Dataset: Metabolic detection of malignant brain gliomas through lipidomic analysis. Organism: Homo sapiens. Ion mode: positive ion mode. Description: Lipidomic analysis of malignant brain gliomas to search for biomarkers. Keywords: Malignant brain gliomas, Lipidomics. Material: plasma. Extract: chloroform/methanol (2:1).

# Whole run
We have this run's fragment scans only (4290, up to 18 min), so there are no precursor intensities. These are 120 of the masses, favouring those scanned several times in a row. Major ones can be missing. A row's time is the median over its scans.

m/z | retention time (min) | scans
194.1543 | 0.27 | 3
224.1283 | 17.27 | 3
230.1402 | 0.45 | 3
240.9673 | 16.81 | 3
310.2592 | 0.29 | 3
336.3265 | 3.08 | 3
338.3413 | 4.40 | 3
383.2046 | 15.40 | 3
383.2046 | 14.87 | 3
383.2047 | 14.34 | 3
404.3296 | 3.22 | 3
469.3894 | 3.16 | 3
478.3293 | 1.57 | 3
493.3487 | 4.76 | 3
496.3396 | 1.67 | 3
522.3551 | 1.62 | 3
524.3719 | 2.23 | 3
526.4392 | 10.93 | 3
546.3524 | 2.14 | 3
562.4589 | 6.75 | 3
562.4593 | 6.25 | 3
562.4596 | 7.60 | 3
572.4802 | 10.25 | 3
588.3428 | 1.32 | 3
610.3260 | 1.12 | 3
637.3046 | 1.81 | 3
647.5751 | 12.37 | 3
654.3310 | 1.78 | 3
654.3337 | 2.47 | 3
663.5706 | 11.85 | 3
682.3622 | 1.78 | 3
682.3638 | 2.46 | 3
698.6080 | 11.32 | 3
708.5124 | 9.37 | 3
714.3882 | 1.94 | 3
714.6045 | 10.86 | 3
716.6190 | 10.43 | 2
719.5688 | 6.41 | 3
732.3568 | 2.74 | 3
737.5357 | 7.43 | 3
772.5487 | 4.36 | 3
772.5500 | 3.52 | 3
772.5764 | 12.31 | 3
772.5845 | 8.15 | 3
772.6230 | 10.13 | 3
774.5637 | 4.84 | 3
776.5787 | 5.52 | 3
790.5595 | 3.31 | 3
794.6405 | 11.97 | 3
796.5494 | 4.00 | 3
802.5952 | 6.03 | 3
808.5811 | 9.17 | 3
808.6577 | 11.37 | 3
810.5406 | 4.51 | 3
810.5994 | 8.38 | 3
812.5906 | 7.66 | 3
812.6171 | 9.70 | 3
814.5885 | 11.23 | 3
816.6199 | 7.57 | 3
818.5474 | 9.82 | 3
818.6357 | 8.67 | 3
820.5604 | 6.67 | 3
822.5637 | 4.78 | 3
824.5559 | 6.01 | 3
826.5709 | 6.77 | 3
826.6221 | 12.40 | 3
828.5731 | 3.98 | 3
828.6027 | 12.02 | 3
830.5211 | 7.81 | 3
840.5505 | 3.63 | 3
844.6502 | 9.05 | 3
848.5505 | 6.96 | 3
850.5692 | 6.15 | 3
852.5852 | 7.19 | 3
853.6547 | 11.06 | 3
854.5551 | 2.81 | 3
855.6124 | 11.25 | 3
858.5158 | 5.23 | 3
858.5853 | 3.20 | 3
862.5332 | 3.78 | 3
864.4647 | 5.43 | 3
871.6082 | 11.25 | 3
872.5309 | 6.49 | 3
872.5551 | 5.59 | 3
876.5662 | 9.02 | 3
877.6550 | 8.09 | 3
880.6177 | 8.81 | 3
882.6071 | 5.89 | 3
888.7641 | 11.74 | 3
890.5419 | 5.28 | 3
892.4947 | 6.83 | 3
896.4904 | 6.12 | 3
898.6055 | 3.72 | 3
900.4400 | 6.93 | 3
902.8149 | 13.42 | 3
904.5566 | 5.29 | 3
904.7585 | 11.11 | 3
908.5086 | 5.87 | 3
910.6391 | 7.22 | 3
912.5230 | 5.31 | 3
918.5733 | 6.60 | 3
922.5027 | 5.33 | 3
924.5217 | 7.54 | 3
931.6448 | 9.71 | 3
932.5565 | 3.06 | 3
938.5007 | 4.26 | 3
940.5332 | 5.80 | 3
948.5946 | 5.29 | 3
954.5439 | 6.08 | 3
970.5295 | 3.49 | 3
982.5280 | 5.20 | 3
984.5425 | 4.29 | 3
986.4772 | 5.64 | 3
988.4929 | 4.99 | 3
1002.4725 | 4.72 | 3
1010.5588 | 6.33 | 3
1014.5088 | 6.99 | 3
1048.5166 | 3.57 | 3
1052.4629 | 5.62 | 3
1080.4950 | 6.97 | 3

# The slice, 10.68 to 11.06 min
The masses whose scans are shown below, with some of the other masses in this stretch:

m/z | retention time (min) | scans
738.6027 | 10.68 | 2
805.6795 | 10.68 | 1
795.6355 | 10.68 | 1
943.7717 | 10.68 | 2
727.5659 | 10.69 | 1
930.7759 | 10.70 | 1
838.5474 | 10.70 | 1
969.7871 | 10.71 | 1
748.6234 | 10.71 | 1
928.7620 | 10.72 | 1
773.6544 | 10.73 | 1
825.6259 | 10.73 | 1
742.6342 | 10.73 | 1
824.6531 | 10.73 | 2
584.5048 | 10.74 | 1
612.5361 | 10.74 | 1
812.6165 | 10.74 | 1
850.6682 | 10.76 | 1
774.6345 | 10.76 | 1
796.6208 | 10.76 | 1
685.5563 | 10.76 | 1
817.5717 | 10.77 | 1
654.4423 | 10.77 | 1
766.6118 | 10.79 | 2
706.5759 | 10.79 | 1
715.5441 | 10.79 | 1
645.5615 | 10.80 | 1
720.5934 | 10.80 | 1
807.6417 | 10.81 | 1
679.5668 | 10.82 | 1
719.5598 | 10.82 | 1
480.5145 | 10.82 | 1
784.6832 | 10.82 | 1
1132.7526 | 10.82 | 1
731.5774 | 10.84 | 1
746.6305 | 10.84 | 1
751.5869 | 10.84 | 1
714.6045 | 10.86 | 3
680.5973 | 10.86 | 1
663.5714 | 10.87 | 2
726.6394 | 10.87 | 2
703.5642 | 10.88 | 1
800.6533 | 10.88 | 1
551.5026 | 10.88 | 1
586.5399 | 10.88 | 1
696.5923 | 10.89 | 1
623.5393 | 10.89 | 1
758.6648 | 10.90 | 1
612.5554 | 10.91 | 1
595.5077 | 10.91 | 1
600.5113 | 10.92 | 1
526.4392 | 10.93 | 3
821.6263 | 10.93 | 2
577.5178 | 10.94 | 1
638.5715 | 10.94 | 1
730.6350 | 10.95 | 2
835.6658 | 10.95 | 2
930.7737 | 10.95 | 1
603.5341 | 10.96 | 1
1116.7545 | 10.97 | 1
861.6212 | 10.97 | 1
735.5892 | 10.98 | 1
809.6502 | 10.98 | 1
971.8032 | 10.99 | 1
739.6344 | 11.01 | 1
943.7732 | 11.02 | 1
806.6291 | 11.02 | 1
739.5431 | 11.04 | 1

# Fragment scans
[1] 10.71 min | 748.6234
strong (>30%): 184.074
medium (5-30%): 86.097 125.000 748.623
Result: ether phosphatidylcholine; PC O-34:0; C42H86NO7P; [M+H]+.
Assigned peaks:
m/z 748.623 C42H87NO7P+ (precursor)
m/z 125.000 C2H6O4P+
m/z 86.097 C5H12N+

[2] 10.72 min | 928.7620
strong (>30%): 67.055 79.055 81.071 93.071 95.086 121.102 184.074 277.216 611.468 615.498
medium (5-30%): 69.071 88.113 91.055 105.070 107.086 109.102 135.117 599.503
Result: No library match. No formula scored well. Fragments with one fitting formula: 135.117 C10H15+, 121.102 C9H13+, 109.102 C8H13+, 107.086 C8H11+, 105.070 C8H9+, 95.086 C7H11+, 93.071 C7H9+, 91.055 C7H7+, 88.113 C5H14N+, 81.071 C6H9+, 79.055 C6H7+, 69.071 C5H9+, 67.055 C5H7+.

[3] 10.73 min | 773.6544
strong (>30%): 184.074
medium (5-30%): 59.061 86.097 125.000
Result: [M+H]+ of SM 39:1;O2, C44H89N2O6P (rule-based lipid annotation).
Assigned peaks:
m/z 125.000 C2H6O4P+
m/z 86.097 C5H12N+
m/z 59.061 C2H7N2+

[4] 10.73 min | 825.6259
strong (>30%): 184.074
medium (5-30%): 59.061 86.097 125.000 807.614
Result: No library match. No formula scored well. Fragments with one fitting formula: 86.097 C5H12N+, 59.061 C2H7N2+.

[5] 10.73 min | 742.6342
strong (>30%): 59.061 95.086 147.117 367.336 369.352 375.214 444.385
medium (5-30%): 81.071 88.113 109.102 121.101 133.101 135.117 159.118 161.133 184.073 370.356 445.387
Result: Ion formula probably C47H84NO5+. A better scan would help confirm this. (p = 0.59).
Assigned peaks:
m/z 444.385 C29H50NO2+
m/z 369.352 C27H45+
m/z 367.336 C27H43+
m/z 161.133 C12H17+
m/z 159.118 C12H15+
m/z 147.117 C11H15+
m/z 135.117 C10H15+
m/z 133.101 C10H13+
m/z 121.101 C9H13+
m/z 109.102 C8H13+
m/z 95.086 C7H11+
m/z 81.071 C6H9+

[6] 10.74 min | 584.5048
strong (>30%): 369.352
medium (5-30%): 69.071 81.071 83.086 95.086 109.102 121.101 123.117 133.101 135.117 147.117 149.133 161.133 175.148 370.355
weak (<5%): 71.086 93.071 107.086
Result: Ion formula probably C38H66NO3+. (p = 0.59).
Candidates for C38H62O3 [M+NH4]+, with the chance of each:
CC(C)=CCCC(C)=CCOC(=O)OC1CCC2(C)C(=CCC3C2CCC2(C)C(C(C)CCCC(C)C)CCC32)C1: 0.10
not listed: 0.90
Assigned peaks:
m/z 369.352 C27H45+
m/z 175.148 C13H19+
m/z 161.133 C12H17+
m/z 149.133 C11H17+
m/z 147.117 C11H15+
m/z 135.117 C10H15+
m/z 133.101 C10H13+
m/z 123.117 C9H15+
m/z 121.101 C9H13+
m/z 109.102 C8H13+
m/z 107.086 C8H11+
m/z 95.086 C7H11+
m/z 93.071 C7H9+
m/z 83.086 C6H11+
m/z 81.071 C6H9+
m/z 71.086 C5H11+
m/z 69.071 C5H9+

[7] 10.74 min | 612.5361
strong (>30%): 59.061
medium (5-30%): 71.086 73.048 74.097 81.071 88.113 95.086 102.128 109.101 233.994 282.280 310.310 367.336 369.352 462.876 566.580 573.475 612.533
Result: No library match. No formula scored well. Fragments with one fitting formula: 109.101 C8H13+, 102.128 C6H16N+, 95.086 C7H11+, 88.113 C5H14N+, 81.071 C6H9+, 74.097 C4H12N+, 71.086 C5H11+, 59.061 C2H7N2+.

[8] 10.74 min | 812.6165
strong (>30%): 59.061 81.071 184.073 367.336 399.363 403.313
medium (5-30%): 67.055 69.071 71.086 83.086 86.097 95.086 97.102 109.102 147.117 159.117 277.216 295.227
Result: Lipid: PC 38:3 (C46H86NO8P, [M+H]+).
Assigned peaks:
m/z 399.363 C28H47O+
m/z 367.336 C27H43+
m/z 295.227 C18H31O3+
m/z 277.216 C18H29O2+
m/z 159.117 C12H15+
m/z 147.117 C11H15+
m/z 109.102 C8H13+
m/z 97.102 C7H13+
m/z 95.086 C7H11+
m/z 86.097 C5H12N+
m/z 83.086 C6H11+
m/z 81.071 C6H9+
m/z 71.086 C5H11+
m/z 69.071 C5H9+
m/z 67.055 C5H7+

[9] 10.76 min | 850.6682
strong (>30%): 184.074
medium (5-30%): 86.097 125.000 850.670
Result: Level 3: PC O-42:5 | C50H92NO7P | [M+H]+.
Assigned peaks:
m/z 850.670 C50H93NO7P+ (precursor)
m/z 125.000 C2H6O4P+
m/z 86.097 C5H12N+

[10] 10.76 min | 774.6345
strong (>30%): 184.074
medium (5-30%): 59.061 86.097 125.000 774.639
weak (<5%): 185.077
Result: ether phosphatidylcholine; PC O-36:1; C44H88NO7P; [M+H]+.
Assigned peaks:
m/z 774.639 C44H89NO7P+ (precursor)
m/z 125.000 C2H6O4P+
m/z 86.097 C5H12N+

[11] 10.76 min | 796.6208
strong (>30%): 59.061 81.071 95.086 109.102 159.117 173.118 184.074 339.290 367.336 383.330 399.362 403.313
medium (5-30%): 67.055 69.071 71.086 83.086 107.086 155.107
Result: Elutes with scan 10, and the two masses fit one molecule, C44H88NO7P, as [M+H]+ there and [M+Na]+ here. So this ion is probably C44H88NNaO7P+.
Assigned peaks:
m/z 173.118 C9H17O3+
m/z 159.117 C12H15+
m/z 155.107 C9H15O2+
m/z 109.102 C8H13+
m/z 107.086 C8H11+
m/z 95.086 C7H11+
m/z 83.086 C6H11+
m/z 81.071 C6H9+
m/z 71.086 C5H11+
m/z 69.071 C5H9+
m/z 67.055 C5H7+

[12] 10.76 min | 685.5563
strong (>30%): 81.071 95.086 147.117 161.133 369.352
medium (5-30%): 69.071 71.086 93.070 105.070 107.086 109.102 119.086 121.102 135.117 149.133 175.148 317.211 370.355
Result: Likely formula C45H74O3 ([M+Na]+, ion C45H74NaO3+). This ion alone may not settle the call. (p = 0.85).
Assigned peaks:
m/z 175.148 C13H19+
m/z 161.133 C12H17+
m/z 149.133 C11H17+
m/z 147.117 C11H15+
m/z 135.117 C10H15+
m/z 121.102 C9H13+
m/z 119.086 C9H11+
m/z 109.102 C8H13+
m/z 107.086 C8H11+
m/z 105.070 C8H9+
m/z 95.086 C7H11+
m/z 93.070 C7H9+
m/z 81.071 C6H9+
m/z 71.086 C5H11+
m/z 69.071 C5H9+

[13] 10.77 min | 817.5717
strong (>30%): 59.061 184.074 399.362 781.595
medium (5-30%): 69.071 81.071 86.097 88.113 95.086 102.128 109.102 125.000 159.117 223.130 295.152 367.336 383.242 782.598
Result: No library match. No formula scored well. Fragments with one fitting formula: 159.117 C12H15+, 109.102 C8H13+, 102.128 C6H16N+, 95.086 C7H11+, 88.113 C5H14N+, 86.097 C5H12N+, 81.071 C6H9+, 69.071 C5H9+, 59.061 C2H7N2+.

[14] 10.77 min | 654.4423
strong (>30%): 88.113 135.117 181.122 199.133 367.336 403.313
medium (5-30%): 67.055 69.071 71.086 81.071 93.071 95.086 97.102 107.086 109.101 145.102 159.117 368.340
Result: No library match. No formula scored well. Fragments with one fitting formula: 159.117 C12H15+, 145.102 C11H13+, 135.117 C10H15+, 109.101 C8H13+, 107.086 C8H11+, 97.102 C7H13+, 95.086 C7H11+, 93.071 C7H9+, 88.113 C5H14N+, 81.071 C6H9+, 71.086 C5H11+, 69.071 C5H9+, 67.055 C5H7+.

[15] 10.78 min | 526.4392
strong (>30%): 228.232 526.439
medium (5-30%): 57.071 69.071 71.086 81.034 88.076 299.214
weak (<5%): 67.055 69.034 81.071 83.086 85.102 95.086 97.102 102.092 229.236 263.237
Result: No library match. No formula scored well. Fragments with one fitting formula: 97.102 C7H13+, 95.086 C7H11+, 88.076 C4H10NO+, 85.102 C6H13+, 83.086 C6H11+, 81.071 C6H9+, 81.034 C5H5O+, 71.086 C5H11+, 69.071 C5H9+, 69.034 C4H5O+, 57.071 C4H9+.

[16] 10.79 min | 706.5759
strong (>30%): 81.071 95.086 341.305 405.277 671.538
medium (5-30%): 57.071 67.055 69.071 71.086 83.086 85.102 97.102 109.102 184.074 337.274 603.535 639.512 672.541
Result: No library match. No formula scored well. Fragments with one fitting formula: 109.102 C8H13+, 97.102 C7H13+, 95.086 C7H11+, 85.102 C6H13+, 83.086 C6H11+, 81.071 C6H9+, 71.086 C5H11+, 69.071 C5H9+, 67.055 C5H7+, 57.071 C4H9+.

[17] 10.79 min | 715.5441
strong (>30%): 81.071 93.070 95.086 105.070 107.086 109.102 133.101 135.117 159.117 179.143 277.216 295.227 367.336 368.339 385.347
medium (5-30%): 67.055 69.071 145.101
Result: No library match. Ranked ion formulas (unconfirmed): C39H75N2O9+, score 0.08. Fragments with one fitting formula: 159.117 C12H15+, 145.101 C11H13+, 135.117 C10H15+, 133.101 C10H13+, 109.102 C8H13+, 107.086 C8H11+, 105.070 C8H9+, 95.086 C7H11+, 93.070 C7H9+, 81.071 C6H9+, 69.071 C5H9+, 67.055 C5H7+.

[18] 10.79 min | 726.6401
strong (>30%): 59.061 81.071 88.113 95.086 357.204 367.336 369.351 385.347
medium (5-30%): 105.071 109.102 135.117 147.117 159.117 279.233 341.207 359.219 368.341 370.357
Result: Ion formula probably C47H84NO4+. (p = 0.74).
Assigned peaks:
m/z 385.347 C27H45O+
m/z 369.351 C27H45+
m/z 367.336 C27H43+
m/z 279.233 C18H31O2+
m/z 159.117 C12H15+
m/z 147.117 C11H15+
m/z 135.117 C10H15+
m/z 109.102 C8H13+
m/z 105.071 C8H9+
m/z 95.086 C7H11+
m/z 81.071 C6H9+

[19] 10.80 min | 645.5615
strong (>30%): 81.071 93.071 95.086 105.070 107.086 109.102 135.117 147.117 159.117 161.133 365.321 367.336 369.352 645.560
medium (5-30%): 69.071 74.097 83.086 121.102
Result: Ion formula probably C45H73O2+. This ion alone may not settle the call. (p = 0.84).
Assigned peaks:
m/z 645.560 C45H73O2+ (precursor)
m/z 369.352 C27H45+
m/z 367.336 C27H43+
m/z 365.321 C27H41+
m/z 161.133 C12H17+
m/z 159.117 C12H15+
m/z 147.117 C11H15+
m/z 135.117 C10H15+
m/z 121.102 C9H13+
m/z 109.102 C8H13+
m/z 107.086 C8H11+
m/z 105.070 C8H9+
m/z 95.086 C7H11+
m/z 93.071 C7H9+
m/z 83.086 C6H11+
m/z 81.071 C6H9+
m/z 69.071 C5H9+

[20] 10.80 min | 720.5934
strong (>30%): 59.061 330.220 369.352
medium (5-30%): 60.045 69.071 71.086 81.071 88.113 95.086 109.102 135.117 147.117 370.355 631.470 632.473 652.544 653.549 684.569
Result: Likely formula C47H74O4 ([M+NH4]+, ion C47H78NO4+). A better scan would help confirm this. (p = 0.74).
Candidates for C47H74O4 [M+NH4]+, with the chance of each:
CCCCCC(O)C=CC1C(=O)C=CC1CC=CCCCC(=O)OC1CCC2(C)C(=CCC3C2CCC2(C)C(C(C)CCCC(C)C)CCC32)C1: 0.34
not listed: 0.66
Assigned peaks:
m/z 369.352 C27H45+
m/z 330.220 C21H30O3+•
m/z 147.117 C11H15+
m/z 135.117 C10H15+
m/z 109.102 C8H13+
m/z 95.086 C7H11+
m/z 81.071 C6H9+
m/z 71.086 C5H11+
m/z 69.071 C5H9+

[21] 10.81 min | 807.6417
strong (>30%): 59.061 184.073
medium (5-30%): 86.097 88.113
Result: Ion formula probably C45H89N2NaO6P+. (p = 0.76).
Assigned peaks:
m/z 88.113 C5H14N+
m/z 86.097 C5H12N+
m/z 59.061 C2H7N2+

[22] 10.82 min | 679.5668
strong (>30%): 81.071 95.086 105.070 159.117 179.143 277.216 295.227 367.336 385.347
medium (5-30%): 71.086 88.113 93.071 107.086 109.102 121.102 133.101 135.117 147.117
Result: Ion formula probably C45H75O4+. (p = 0.74). Class: Steroids and steroid derivatives.
Assigned peaks:
m/z 385.347 C27H45O+
m/z 367.336 C27H43+
m/z 295.227 C18H31O3+
m/z 277.216 C18H29O2+
m/z 179.143 C12H19O+
m/z 159.117 C12H15+
m/z 147.117 C11H15+
m/z 135.117 C10H15+
m/z 133.101 C10H13+
m/z 121.102 C9H13+
m/z 109.102 C8H13+
m/z 107.086 C8H11+
m/z 105.070 C8H9+
m/z 95.086 C7H11+
m/z 93.071 C7H9+
m/z 81.071 C6H9+
m/z 71.086 C5H11+

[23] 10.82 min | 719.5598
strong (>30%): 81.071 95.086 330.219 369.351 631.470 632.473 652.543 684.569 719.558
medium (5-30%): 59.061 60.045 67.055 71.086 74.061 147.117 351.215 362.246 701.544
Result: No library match. No formula scored well. Fragments with one fitting formula: 147.117 C11H15+, 95.086 C7H11+, 81.071 C6H9+, 74.061 C3H8NO+, 71.086 C5H11+, 67.055 C5H7+, 60.045 C2H6NO+, 59.061 C2H7N2+.

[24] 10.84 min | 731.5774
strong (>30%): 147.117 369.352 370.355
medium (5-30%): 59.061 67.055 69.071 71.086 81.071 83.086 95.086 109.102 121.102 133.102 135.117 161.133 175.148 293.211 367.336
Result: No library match. Ranked ion formulas (unconfirmed): C40H79N2O9+, score 0.15. Fragments with one fitting formula: 161.133 C12H17+, 147.117 C11H15+, 135.117 C10H15+, 133.102 C10H13+, 121.102 C9H13+, 109.102 C8H13+, 95.086 C7H11+, 83.086 C6H11+, 81.071 C6H9+, 71.086 C5H11+, 69.071 C5H9+, 67.055 C5H7+, 59.061 C2H7N2+.

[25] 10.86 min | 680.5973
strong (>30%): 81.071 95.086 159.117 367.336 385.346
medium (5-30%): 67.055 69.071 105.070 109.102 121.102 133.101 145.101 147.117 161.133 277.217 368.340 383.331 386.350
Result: Tentatively the lipid CE 18:3;O (C45H74O3, [M+NH4]+). (p = 0.56).
Assigned peaks:
m/z 385.346 C27H45O+
m/z 383.331 C27H43O+
m/z 367.336 C27H43+
m/z 277.217 C18H29O2+
m/z 161.133 C12H17+
m/z 159.117 C12H15+
m/z 147.117 C11H15+
m/z 145.101 C11H13+
m/z 133.101 C10H13+
m/z 121.102 C9H13+
m/z 109.102 C8H13+
m/z 105.070 C8H9+
m/z 95.086 C7H11+
m/z 81.071 C6H9+
m/z 69.071 C5H9+
m/z 67.055 C5H7+

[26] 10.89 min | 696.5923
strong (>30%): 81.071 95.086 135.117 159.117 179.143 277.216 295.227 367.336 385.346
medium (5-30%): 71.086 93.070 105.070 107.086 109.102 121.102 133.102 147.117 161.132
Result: Likely formula C45H74O4 ([M+NH4]+, ion C45H78NO4+). (p = 0.94).
Assigned peaks:
m/z 385.346 C27H45O+
m/z 367.336 C27H43+
m/z 295.227 C18H31O3+
m/z 277.216 C18H29O2+
m/z 179.143 C12H19O+
m/z 161.132 C12H17+
m/z 159.117 C12H15+
m/z 147.117 C11H15+
m/z 135.117 C10H15+
m/z 133.102 C10H13+
m/z 121.102 C9H13+
m/z 109.102 C8H13+
m/z 107.086 C8H11+
m/z 105.070 C8H9+
m/z 95.086 C7H11+
m/z 93.070 C7H9+
m/z 81.071 C6H9+
m/z 71.086 C5H11+

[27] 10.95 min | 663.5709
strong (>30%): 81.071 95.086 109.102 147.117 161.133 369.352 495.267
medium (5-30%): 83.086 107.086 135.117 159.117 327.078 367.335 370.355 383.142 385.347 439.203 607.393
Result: Appears at about the same time as scan 25, and the two masses fit one molecule, C45H74O3, as [M+NH4]+ there and [M+H]+ here. The ion is then C45H75O3+.
Assigned peaks:
m/z 385.347 C27H45O+
m/z 369.352 C27H45+
m/z 367.335 C27H43+
m/z 161.133 C12H17+
m/z 159.117 C12H15+
m/z 147.117 C11H15+
m/z 135.117 C10H15+
m/z 109.102 C8H13+
m/z 107.086 C8H11+
m/z 95.086 C7H11+
m/z 83.086 C6H11+
m/z 81.071 C6H9+

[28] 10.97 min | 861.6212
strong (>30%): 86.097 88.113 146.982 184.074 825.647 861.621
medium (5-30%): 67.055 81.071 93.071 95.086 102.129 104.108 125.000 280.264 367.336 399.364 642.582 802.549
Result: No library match. No formula scored well. Losses from the precursor: HCl to 825.647, C3H9N to 802.549. Fragments with one fitting formula: 104.108 C5H14NO+, 102.129 C6H16N+, 95.086 C7H11+, 93.071 C7H9+, 88.113 C5H14N+, 86.097 C5H12N+, 81.071 C6H9+, 67.055 C5H7+.

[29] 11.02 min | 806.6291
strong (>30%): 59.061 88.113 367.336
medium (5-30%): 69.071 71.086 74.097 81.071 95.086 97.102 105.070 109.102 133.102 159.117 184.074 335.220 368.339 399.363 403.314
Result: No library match. No formula scored well. Fragments with one fitting formula: 159.117 C12H15+, 133.102 C10H13+, 109.102 C8H13+, 105.070 C8H9+, 97.102 C7H13+, 95.086 C7H11+, 88.113 C5H14N+, 81.071 C6H9+, 74.097 C4H12N+, 71.086 C5H11+, 69.071 C5H9+, 59.061 C2H7N2+.

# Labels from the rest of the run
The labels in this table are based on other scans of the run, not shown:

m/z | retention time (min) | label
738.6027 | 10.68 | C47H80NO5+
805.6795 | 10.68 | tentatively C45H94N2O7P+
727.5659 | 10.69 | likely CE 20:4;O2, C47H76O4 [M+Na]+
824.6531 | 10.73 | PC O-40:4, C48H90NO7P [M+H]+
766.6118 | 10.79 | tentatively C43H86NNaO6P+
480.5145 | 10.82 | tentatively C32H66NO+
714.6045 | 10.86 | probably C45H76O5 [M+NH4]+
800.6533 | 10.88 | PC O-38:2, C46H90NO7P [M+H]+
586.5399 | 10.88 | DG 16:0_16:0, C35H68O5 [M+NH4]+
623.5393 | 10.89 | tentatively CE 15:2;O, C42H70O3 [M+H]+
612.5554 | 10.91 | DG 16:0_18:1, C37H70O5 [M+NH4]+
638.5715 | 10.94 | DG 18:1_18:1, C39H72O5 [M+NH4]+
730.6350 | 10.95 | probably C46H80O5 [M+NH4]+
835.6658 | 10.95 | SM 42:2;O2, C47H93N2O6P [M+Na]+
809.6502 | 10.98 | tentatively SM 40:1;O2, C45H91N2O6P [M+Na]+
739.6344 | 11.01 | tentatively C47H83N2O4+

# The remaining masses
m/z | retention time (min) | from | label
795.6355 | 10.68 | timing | probably [M+Na]+ of the molecule that gives 773.6544 (SM 39:1;O2)
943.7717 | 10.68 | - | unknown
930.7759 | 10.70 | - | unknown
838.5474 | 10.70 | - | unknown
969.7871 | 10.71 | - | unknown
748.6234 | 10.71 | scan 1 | PC O-34:0, C42H86NO7P [M+H]+
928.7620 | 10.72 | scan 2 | unknown
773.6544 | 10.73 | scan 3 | SM 39:1;O2, C44H89N2O6P [M+H]+
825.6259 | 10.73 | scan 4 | unknown
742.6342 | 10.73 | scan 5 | tentatively C47H84NO5+
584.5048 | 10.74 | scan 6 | tentatively C38H66NO3+
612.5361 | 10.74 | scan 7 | unknown
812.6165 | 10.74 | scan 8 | PC 38:3, C46H86NO8P [M+H]+
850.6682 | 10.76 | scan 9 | PC O-42:5, C50H92NO7P [M+H]+
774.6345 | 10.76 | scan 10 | PC O-36:1, C44H88NO7P [M+H]+
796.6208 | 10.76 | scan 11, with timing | probably [M+Na]+ of the molecule that gives 774.6345 (PC O-36:1)
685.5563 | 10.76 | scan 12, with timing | probably C45H74O3 [M+Na]+, though it may just be [M+H-H2O]+ of the molecule that gives 720.5934 (C47H74O4)
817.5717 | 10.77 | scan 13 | unknown
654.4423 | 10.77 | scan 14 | unknown
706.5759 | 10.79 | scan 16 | unknown
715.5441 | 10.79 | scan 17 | unknown
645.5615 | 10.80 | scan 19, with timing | probably [M+H-H2O]+ of the molecule that gives 680.5973 (tentatively CE 18:3;O)
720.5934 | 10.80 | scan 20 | probably C47H74O4 [M+NH4]+
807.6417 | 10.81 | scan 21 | tentatively C45H89N2NaO6P+
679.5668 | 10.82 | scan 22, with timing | probably [M+H-H2O]+ of the molecule that gives 714.6045 (C45H76O5)
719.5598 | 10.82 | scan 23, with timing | probably [M+Na]+ of the molecule that gives 714.6045 (C45H76O5)
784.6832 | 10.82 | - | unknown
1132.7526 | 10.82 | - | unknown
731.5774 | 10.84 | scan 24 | unknown
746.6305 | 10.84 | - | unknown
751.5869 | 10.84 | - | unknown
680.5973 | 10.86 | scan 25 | tentatively CE 18:3;O, C45H74O3 [M+NH4]+
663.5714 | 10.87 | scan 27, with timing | probably [M+H]+ of the molecule that gives 680.5973 (tentatively CE 18:3;O)
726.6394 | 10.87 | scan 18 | tentatively C47H84NO4+
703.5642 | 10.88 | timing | probably [M+H]+ of the molecule that gives 720.5934 (C47H74O4)
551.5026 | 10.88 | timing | probably [M+H-H2O]+ of the molecule that gives 586.5399 (DG 16:0_16:0)
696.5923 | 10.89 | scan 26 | probably C45H74O4 [M+NH4]+
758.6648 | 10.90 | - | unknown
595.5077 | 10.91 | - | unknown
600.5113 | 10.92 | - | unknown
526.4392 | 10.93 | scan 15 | unknown
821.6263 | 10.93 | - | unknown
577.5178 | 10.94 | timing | probably [M+H-H2O]+ of the molecule that gives 612.5554 (DG 16:0_18:1)
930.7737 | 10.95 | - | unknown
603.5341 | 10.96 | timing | probably [M+H-H2O]+ of the molecule that gives 638.5715 (DG 18:1_18:1)
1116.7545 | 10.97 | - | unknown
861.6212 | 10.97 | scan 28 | unknown
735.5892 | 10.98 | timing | probably [M+Na]+ of the molecule that gives 730.6350 (C46H80O5)
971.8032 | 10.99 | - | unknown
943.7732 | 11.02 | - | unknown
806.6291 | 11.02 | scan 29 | unknown
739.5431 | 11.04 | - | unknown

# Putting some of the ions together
- At 10.73 min, 2 masses probably come from one molecule, SM 39:1;O2 (C44H89N2O6P): 773.6544 [M+H]+ and 795.6355 [M+Na]+.
- At 10.76 min, 2 masses probably come from one molecule, PC O-36:1 (C44H88NO7P): 774.6345 [M+H]+ and 796.6208 [M+Na]+.
- At 10.80 min, 2 masses probably come from one molecule, C47H74O4: 720.5934 [M+NH4]+ and 703.5642 [M+H]+.
- At 10.86 min, 3 masses probably come from one molecule, C45H76O5: 714.6045 [M+NH4]+, 719.5598 [M+Na]+ and 679.5668 [M+H-H2O]+.
- At 10.86 min, 3 masses probably come from one molecule, tentatively CE 18:3;O (C45H74O3): 680.5973 [M+NH4]+, 663.5714 [M+H]+ and 645.5615 [M+H-H2O]+.
- At 10.88 min, 2 masses probably come from one molecule, DG 16:0_16:0 (C35H68O5): 586.5399 [M+NH4]+ and 551.5026 [M+H-H2O]+.
- At 10.91 min, 2 masses probably come from one molecule, DG 16:0_18:1 (C37H70O5): 612.5554 [M+NH4]+ and 577.5178 [M+H-H2O]+.
- At 10.94 min, 2 masses probably come from one molecule, DG 18:1_18:1 (C39H72O5): 638.5715 [M+NH4]+ and 603.5341 [M+H-H2O]+.
- At 10.95 min, 2 masses probably come from one molecule, C46H80O5: 730.6350 [M+NH4]+ and 735.5892 [M+Na]+.